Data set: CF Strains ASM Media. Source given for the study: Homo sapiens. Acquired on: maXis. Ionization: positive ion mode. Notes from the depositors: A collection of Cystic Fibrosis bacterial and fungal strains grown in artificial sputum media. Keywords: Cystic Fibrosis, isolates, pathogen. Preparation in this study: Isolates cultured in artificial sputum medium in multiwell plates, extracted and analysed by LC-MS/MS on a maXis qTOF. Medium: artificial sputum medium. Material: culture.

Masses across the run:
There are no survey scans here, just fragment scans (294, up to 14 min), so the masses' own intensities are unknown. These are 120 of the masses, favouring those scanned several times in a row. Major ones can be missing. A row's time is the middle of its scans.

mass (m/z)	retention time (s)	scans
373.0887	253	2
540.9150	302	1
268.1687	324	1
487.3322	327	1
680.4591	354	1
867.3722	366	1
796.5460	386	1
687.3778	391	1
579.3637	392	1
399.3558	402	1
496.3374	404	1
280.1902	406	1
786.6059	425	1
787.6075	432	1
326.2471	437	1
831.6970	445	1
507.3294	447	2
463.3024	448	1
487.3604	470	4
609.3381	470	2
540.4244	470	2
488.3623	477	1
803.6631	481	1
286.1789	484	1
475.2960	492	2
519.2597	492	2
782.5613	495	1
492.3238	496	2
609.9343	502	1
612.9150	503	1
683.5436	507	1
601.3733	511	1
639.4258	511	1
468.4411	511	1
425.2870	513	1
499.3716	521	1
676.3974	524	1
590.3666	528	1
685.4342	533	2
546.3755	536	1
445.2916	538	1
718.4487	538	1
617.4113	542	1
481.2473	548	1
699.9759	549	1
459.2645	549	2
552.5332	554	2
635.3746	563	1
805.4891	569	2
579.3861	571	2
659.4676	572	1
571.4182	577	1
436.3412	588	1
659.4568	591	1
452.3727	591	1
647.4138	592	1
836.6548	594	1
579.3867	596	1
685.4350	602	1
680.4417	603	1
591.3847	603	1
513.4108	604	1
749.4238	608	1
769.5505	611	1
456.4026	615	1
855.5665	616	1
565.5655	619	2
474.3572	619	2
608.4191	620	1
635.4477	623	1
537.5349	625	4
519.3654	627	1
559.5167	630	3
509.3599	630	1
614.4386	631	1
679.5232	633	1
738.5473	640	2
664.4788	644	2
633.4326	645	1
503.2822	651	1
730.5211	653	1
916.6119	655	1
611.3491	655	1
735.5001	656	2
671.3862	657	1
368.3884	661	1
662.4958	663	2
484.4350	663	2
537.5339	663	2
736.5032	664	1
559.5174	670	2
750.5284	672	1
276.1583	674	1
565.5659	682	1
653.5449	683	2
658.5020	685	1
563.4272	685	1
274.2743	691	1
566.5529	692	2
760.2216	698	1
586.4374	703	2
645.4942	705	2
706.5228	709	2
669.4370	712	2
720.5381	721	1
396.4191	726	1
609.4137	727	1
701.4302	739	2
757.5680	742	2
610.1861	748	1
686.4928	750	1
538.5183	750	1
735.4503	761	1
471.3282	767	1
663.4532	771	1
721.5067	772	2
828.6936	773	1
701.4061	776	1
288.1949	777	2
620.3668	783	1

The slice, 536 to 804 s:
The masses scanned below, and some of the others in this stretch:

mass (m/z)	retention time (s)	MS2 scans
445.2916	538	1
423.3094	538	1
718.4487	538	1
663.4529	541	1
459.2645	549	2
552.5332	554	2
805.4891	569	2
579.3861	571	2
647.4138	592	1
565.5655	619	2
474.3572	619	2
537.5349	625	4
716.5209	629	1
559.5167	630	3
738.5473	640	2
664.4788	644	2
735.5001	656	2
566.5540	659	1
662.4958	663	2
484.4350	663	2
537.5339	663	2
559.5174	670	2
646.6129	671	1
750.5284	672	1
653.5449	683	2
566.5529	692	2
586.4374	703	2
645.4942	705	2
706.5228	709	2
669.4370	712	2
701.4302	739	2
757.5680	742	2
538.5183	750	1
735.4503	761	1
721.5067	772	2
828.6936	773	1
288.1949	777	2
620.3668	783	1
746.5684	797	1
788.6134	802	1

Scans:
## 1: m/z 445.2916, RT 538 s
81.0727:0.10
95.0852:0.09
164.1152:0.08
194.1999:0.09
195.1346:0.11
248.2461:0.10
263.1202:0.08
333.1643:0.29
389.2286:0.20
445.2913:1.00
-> Tentative composition C25H42NaO5+. This ion alone may not settle the call.

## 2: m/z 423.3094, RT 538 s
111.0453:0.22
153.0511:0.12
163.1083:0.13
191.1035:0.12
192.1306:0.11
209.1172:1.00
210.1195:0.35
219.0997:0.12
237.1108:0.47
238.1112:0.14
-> Tentative composition C25H43O5+. This scan alone may not settle the call.
Annotated peaks: 237.1108 = C13H17O4+; 209.1172 = C12H17O3+; 111.0453 = C6H7O2+

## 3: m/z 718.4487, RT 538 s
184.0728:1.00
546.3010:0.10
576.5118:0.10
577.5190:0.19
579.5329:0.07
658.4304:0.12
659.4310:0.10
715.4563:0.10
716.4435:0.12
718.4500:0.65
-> [M+H]+ of PC 32:8, C40H64NO8P (rule-based lipid annotation).
Annotated peaks: 546.3010 = C30H45NO6P+; 184.0728 = C5H15NO4P+

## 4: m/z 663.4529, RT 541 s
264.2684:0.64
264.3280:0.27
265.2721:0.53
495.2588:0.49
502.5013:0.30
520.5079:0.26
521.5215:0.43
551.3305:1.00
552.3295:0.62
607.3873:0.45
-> Composition C42H64O4P+; not identified further. This scan alone may not settle the call. Much of the strong signal is not assigned to this ion.

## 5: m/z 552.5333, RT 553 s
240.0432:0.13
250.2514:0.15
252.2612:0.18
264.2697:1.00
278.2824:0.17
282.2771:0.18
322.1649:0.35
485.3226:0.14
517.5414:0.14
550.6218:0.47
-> [M+H]+ of Cer 18:1;O2/17:0, C35H69NO3 (rule-based lipid annotation).
Annotated peaks: 282.2771 = C18H36NO+; 278.2824 = C19H36N+; 264.2697 = C18H34N+; 250.2514 = C17H32N+

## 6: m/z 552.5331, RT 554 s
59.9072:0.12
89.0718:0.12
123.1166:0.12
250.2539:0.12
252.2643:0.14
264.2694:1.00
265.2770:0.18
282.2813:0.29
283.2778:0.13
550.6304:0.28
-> Cer 18:1;O2/17:0, C35H69NO3, [M+H]+; ceramide by its class-specific fragments.
Annotated peaks: 282.2813 = C18H36NO+; 264.2694 = C18H34N+; 250.2539 = C17H32N+; 123.1166 = C9H15+

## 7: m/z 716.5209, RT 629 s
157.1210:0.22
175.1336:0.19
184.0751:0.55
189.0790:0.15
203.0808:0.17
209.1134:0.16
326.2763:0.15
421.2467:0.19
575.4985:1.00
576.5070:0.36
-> Composition C39H75NO8P+; not identified further. Class: Glycerophospholipids.
Annotated peaks: 576.5070 = C33H71NO4P+; 184.0751 = C12H10NO+; 175.1336 = C9H19O3+; 157.1210 = C9H17O2+

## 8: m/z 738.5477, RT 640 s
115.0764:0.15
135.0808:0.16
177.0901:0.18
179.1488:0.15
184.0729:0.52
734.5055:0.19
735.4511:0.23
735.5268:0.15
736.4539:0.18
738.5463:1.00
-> ether phosphatidylcholine; PC O-34:5; C42H76NO7P; [M+H]+.
Annotated peaks: 738.5463 = precursor; 184.0729 = C5H15NO4P+; 177.0901 = C11H13O2+; 135.0808 = C9H11O+; 115.0764 = C6H11O2+

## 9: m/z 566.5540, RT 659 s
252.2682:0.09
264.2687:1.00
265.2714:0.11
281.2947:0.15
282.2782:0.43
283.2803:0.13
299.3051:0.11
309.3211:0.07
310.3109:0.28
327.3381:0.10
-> Fragments are those of a ceramide. Mass fits Cer 18:1;O2/18:0, C36H71NO3, as [M+H]+.
Annotated peaks: 310.3109 = C20H40NO+; 282.2782 = C18H36NO+; 264.2687 = C18H34N+; 252.2682 = C17H34N+

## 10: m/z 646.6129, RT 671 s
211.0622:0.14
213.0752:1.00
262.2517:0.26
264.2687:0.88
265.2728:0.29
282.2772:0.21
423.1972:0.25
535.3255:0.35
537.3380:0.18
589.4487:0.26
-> Lipid: Cer 18:1;O2/24:2 (C42H79NO3, [M+H]+).
Annotated peaks: 282.2772 = C18H36NO+; 264.2687 = C18H34N+; 262.2517 = C18H32N+

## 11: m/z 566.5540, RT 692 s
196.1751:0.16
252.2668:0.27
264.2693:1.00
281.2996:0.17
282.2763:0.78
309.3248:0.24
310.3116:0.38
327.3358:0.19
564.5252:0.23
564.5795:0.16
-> Level 3: Cer 18:1;O2/18:0 | C36H71NO3 | [M+H]+.
Annotated peaks: 310.3116 = C20H40NO+; 264.2693 = C18H34N+; 252.2668 = C17H34N+

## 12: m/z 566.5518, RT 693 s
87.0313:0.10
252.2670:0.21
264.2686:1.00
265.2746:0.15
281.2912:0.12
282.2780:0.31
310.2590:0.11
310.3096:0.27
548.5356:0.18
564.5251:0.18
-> The fragments point to ceramide: Cer 18:1;O2/18:0, C36H71NO3, [M+H]+.
Annotated peaks: 548.5356 = C36H70NO2+; 310.3096 = C20H40NO+; 282.2780 = C18H36NO+; 264.2686 = C18H34N+; 252.2670 = C17H34N+

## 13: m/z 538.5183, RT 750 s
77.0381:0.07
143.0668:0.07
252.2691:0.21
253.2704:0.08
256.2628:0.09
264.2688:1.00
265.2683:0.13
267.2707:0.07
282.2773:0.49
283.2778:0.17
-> Cer 18:1;O2/16:0, C34H67NO3, [M+H]+; ceramide by its class-specific fragments. Double-bond positions are not determined.
Annotated peaks: 282.2773 = C18H36NO+; 264.2688 = C18H34N+; 256.2628 = C16H34NO+; 252.2691 = C17H34N+; 77.0381 = C6H5+

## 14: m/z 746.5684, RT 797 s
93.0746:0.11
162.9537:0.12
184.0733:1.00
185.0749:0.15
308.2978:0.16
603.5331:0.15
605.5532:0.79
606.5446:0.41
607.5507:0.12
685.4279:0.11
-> Composition C41H81NO8P+; not identified further. Class: Glycerophospholipids.
Annotated peaks: 606.5446 = C38H72NO4+; 605.5532 = C39H73O4+; 603.5331 = C39H71O4+; 184.0733 = C5H15NO4P+

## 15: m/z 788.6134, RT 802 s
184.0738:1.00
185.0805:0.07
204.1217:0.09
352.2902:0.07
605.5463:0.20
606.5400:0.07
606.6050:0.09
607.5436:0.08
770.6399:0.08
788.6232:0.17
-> Level 3: PC 36:1 | C44H86NO8P | [M+H]+.
Annotated peaks: 788.6232 = precursor; 204.1217 = C9H18NO4+; 185.0805 = C9H13O4+; 184.0738 = C5H15NO4P+

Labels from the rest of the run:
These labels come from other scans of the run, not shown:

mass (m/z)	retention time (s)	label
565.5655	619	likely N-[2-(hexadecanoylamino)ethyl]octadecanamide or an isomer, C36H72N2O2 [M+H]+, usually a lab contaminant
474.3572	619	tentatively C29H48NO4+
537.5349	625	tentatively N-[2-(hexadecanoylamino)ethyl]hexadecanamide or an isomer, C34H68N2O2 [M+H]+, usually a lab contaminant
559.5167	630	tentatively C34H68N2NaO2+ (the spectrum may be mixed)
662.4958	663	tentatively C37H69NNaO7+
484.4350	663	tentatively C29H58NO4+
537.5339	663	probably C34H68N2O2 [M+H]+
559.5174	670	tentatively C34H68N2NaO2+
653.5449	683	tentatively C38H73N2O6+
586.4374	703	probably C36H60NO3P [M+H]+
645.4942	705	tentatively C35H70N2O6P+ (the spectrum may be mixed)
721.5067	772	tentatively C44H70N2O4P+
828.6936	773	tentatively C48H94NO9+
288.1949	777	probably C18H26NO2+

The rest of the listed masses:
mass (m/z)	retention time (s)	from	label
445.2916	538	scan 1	tentatively C25H42NaO5+
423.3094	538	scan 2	tentatively C25H43O5+
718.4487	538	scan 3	PC 32:8, C40H64NO8P [M+H]+
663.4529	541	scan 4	probably C42H64O4P+ (the spectrum may be mixed)
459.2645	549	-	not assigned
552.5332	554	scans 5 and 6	Cer 18:1;O2/17:0, C35H69NO3 [M+H]+
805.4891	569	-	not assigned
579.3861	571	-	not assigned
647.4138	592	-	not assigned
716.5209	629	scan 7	C39H75NO8P+
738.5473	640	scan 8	PC O-34:5, C42H76NO7P [M+H]+
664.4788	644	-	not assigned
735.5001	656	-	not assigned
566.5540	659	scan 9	Cer 18:1;O2/18:0, C36H71NO3 [M+H]+
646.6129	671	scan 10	Cer 18:1;O2/24:2, C42H79NO3 [M+H]+
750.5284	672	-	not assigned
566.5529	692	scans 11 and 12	Cer 18:1;O2/18:0, C36H71NO3 [M+H]+
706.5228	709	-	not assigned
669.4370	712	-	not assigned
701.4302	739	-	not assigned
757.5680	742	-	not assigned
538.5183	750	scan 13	Cer 18:1;O2/16:0, C34H67NO3 [M+H]+
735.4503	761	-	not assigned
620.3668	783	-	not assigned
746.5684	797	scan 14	C41H81NO8P+
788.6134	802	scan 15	PC 36:1, C44H86NO8P [M+H]+